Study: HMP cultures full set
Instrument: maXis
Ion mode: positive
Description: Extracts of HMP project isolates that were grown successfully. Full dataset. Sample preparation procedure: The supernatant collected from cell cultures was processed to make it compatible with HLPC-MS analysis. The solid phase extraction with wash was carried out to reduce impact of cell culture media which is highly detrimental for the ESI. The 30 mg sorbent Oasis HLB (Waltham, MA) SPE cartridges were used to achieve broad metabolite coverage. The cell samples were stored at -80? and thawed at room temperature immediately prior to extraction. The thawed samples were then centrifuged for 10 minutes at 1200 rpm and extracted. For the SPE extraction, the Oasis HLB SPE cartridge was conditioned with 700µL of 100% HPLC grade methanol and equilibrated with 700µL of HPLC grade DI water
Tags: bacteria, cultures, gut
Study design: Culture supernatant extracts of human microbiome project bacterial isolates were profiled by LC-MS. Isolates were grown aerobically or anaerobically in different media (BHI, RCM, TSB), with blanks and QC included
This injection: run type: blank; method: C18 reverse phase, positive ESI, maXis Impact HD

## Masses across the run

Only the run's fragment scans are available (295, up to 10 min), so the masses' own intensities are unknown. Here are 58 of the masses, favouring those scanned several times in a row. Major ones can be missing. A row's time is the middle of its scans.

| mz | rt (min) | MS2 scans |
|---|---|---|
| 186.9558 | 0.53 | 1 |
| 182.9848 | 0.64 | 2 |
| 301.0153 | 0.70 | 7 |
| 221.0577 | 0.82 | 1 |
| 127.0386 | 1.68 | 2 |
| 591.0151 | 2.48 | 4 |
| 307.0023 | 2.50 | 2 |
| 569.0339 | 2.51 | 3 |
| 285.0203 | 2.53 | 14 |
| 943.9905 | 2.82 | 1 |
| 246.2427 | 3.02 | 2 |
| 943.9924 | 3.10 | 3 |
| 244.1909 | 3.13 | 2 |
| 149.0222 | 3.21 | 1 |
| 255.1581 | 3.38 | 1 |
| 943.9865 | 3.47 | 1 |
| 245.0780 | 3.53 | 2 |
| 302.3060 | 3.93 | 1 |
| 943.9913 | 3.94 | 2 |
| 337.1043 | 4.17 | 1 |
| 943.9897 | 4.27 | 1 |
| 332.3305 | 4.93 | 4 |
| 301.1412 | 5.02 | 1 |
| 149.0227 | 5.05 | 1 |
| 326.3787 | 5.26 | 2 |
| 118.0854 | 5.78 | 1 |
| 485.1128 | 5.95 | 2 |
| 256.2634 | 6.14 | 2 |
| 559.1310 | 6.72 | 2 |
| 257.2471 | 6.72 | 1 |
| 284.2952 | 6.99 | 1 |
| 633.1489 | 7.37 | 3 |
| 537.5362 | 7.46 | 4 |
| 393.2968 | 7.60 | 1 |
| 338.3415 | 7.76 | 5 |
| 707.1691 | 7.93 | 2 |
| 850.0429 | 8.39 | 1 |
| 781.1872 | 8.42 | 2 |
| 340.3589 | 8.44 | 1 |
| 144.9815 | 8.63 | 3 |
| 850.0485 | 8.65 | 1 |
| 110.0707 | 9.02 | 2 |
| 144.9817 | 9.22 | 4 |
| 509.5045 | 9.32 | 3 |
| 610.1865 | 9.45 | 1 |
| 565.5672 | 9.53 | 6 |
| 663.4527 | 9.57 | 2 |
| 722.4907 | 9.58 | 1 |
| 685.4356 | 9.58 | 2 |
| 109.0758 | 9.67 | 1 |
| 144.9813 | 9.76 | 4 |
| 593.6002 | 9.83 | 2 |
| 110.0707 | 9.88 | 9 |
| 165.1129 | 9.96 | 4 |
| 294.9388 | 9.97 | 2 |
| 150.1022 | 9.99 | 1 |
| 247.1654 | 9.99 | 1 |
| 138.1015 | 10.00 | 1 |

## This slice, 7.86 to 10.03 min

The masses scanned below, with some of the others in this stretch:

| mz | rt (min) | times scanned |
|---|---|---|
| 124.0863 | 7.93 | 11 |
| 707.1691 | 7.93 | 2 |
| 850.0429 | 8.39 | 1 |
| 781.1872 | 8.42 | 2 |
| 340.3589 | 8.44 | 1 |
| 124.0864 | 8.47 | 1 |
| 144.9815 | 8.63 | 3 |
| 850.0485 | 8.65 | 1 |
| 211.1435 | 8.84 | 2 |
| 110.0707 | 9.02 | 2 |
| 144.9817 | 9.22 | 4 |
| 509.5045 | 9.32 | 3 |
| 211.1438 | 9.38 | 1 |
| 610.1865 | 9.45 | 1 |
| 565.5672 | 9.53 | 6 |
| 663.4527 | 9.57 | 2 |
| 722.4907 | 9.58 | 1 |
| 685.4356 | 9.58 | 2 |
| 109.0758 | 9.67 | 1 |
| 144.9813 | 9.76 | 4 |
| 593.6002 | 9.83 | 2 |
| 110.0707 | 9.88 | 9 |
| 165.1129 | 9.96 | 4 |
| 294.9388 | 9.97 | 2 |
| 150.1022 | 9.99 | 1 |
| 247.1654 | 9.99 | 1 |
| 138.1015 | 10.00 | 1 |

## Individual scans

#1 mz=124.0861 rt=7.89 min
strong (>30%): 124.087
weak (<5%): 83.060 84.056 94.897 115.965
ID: Best ion formula, uncertain: C6H10N3+. (p = 0.89).
Peak assignments: 83.060 = C4H7N2+ loss of C2H3N; 84.056 = C3H6N3+ loss of C3H4; 124.087 = C6H10N3+ (precursor)

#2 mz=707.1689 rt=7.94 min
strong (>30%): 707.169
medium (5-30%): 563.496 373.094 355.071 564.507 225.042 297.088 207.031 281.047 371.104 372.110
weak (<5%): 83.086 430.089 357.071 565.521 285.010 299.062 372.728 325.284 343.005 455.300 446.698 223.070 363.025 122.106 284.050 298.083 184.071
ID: Low-mass fragments fit 83.086 C6H11+. No formula scored well. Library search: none.

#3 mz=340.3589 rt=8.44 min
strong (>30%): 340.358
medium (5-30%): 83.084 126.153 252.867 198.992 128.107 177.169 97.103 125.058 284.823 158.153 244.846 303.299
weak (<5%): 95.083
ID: Best ion formula, uncertain: C22H46NO+. A better scan would help confirm this.

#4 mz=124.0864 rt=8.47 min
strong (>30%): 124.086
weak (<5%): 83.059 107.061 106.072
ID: The ion is C6H10N3+. A better scan would help confirm this.

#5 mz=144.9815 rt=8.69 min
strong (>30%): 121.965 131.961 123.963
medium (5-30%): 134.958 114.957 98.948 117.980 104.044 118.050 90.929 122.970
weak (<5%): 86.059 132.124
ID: Reads as inorganic or metal-containing ion. (p = 0.80)

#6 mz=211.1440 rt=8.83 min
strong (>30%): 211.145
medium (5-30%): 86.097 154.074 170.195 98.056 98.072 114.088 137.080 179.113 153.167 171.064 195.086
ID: C11H19N2O2+; most likely C11H18N2O2 as [M+H]+. No structure assigned.

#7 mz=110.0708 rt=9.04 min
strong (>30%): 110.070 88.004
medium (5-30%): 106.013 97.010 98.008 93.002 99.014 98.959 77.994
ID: Best ion formula, uncertain: C5H8N3+. A better scan would help confirm this.

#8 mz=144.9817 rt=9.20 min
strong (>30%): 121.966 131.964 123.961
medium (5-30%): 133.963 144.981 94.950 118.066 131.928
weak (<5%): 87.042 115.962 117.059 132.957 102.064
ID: Reads as inorganic or metal-containing ion. (p = 0.80)

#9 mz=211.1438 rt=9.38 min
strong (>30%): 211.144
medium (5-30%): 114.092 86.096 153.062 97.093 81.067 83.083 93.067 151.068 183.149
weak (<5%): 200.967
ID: Tentatively Cyclo(proline-leucine), CC(C)CC1NC(=O)C2CCCN2C1=O or a related isomer (C11H18N2O2, [M+H]+).

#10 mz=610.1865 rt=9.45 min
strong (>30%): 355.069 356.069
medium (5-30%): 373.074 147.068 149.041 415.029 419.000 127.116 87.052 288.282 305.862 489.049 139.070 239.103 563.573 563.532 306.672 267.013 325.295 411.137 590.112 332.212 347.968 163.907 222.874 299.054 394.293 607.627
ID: Reads as siloxane background ion. A better scan would help confirm this. (p = 0.93)

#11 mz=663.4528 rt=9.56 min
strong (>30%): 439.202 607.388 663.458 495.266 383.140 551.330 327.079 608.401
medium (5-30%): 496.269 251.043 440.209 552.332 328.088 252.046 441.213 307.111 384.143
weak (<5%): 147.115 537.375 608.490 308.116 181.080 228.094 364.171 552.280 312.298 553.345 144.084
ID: [M+H]+ of C42H63O4P. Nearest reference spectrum Tris(2,4-di-tert-butylphenyl)phosphate, CC(C)(C)c1ccc(OP(=O)(Oc2ccc(C(C)(C)C)cc2C(C)(C)C)Oc2ccc(C(C)(C)C)cc2C(C)(C)C)c(C(C)(C)C)c1; the fit is partial, so an isomer is as likely.
Peak assignments: 383.140 = C22H24O4P+; 439.202 = C26H32O4P+; 440.209 = C26H33O4P+•; 495.266 = C30H40O4P+; 551.330 = C34H48O4P+; 607.388 = C38H56O4P+ loss of C4H8; 608.401 = C38H57O4P+•; 663.458 = C42H64O4P+ (precursor)

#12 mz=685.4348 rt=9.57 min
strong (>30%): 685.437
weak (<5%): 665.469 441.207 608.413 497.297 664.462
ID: Elutes with scan 11, and together they fit one molecule, C42H63O4P, as [M+H]+ there and [M+Na]+ here. So this ion is probably C42H63NaO4P+.

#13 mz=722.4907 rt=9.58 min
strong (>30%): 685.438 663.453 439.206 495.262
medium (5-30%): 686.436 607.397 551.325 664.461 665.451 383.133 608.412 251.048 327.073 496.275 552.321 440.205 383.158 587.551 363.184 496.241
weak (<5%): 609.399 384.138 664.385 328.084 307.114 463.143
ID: Best ion formula, uncertain: C44H69NO5P+.

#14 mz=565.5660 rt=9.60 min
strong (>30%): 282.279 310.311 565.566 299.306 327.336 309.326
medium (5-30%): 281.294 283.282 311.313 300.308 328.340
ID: Likely N-[2-(hexadecanoylamino)ethyl]octadecanamide, CCCCCCCCCCCCCCCCCC(=O)NCCNC(=O)CCCCCCCCCCCCCCC or a close isomer (C36H72N2O2, [M+H]+). (p = 0.73).
Peak assignments: 281.294 = C18H37N2+; 282.279 = C18H36NO+; 299.306 = C18H39N2O+; 309.326 = C20H41N2+; 310.311 = C20H40NO+; 327.336 = C20H43N2O+; 565.566 = C36H73N2O2+ (precursor)

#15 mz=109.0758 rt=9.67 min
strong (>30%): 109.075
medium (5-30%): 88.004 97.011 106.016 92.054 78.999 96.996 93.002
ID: Best ion formula, uncertain: C6H9N2+. A better scan would help confirm this.

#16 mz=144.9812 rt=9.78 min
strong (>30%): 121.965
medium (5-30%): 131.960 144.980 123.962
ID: Reads as inorganic or metal-containing ion. (p = 0.80)

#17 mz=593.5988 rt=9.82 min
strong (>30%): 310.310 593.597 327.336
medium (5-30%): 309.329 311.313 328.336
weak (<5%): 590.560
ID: Tentatively CCCCCCCCCCCCCCCCCC(=O)NCCNC(=O)CCCCCCCCCCCCCCCCC or a related isomer (C38H76N2O2, [M+H]+). (p = 0.61). Class: Fatty Acyls. A better scan would help confirm this.
Peak assignments: 310.310 = C20H40NO+; 327.336 = C20H43N2O+; 593.597 = C38H77N2O2+ (precursor)

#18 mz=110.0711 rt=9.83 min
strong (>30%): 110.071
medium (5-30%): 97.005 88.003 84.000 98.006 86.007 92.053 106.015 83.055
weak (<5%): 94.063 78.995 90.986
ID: The ion is C5H8N3+. A better scan would help confirm this.

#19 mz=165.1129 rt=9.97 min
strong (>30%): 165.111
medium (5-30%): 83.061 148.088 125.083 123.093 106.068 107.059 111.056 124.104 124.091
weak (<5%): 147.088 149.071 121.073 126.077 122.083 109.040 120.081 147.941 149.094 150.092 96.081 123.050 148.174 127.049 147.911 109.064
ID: The ion at 83.061 would be the monomer if this is a proton-bound dimer. Low-mass fragments fit 120.081 C8H10N+, 96.081 C6H10N+, 83.061 C4H7N2+. No formula scored well. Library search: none.

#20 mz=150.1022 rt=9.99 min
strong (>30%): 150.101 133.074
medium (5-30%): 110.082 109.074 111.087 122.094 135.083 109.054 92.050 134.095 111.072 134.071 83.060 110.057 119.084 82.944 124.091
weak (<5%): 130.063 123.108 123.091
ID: Best ion formula, uncertain: C8H12N3+.

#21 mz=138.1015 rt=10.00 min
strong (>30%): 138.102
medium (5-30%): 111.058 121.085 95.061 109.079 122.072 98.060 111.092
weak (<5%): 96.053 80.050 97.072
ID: The ion is C7H12N3+. A better scan would help confirm this.

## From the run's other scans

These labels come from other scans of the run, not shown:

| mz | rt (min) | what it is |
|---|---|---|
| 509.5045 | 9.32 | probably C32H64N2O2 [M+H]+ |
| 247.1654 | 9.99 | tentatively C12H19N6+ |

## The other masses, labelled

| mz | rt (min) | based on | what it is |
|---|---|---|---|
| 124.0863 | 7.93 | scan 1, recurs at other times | tentatively C6H10N3+ (perhaps background, or a peak's tail) |
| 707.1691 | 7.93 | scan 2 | unlabelled |
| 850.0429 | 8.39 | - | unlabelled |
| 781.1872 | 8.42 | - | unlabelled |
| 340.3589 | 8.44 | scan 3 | tentatively C22H46NO+ |
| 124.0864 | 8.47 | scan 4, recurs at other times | probably C6H10N3+ (perhaps background, or a peak's tail) |
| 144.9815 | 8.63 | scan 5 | probably an inorganic or metal-containing ion |
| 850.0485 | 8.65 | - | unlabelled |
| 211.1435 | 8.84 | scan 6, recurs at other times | probably C11H18N2O2 [M+H]+ (perhaps background, or a peak's tail) |
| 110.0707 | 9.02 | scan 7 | tentatively C5H8N3+ |
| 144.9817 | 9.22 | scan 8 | probably an inorganic or metal-containing ion |
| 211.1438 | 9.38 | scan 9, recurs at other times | tentatively Cyclo(proline-leucine) or an isomer, C11H18N2O2 [M+H]+ (perhaps background, or a peak's tail) |
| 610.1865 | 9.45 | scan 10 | probably a siloxane background ion |
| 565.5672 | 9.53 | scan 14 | likely N-[2-(hexadecanoylamino)ethyl]octadecanamide or an isomer, C36H72N2O2 [M+H]+, usually a lab contaminant |
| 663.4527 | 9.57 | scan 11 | tentatively Tris(2,4-di-tert-butylphenyl)phosphate or an isomer, C42H63O4P [M+H]+, usually a lab contaminant |
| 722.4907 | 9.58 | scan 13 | tentatively C44H69NO5P+ |
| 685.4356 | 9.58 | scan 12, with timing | probably [M+Na]+ of the molecule that gives 663.4527 (tentatively Tris(2,4-di-tert-butylphenyl)phosphate or an isomer), usually a lab contaminant |
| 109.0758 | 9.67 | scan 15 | tentatively C6H9N2+ |
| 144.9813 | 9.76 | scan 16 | probably an inorganic or metal-containing ion |
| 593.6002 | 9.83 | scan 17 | tentatively CCCCCCCCCCCCCCCCCC(=O)NCCNC(=O)CCCCCCCCCCCCCCCCC or an isomer, C38H76N2O2 [M+H]+, usually a lab contaminant |
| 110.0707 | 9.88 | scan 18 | probably C5H8N3+ |
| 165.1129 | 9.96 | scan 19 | unlabelled |
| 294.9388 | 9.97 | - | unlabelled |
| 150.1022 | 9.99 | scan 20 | tentatively C8H12N3+ |
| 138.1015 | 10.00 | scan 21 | probably C7H12N3+ |

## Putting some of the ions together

- At 9.57 min, 2 masses probably come from one molecule, tentatively Tris(2,4-di-tert-butylphenyl)phosphate or an isomer (C42H63O4P), usually a lab contaminant: 663.4527 [M+H]+ and 685.4356 [M+Na]+.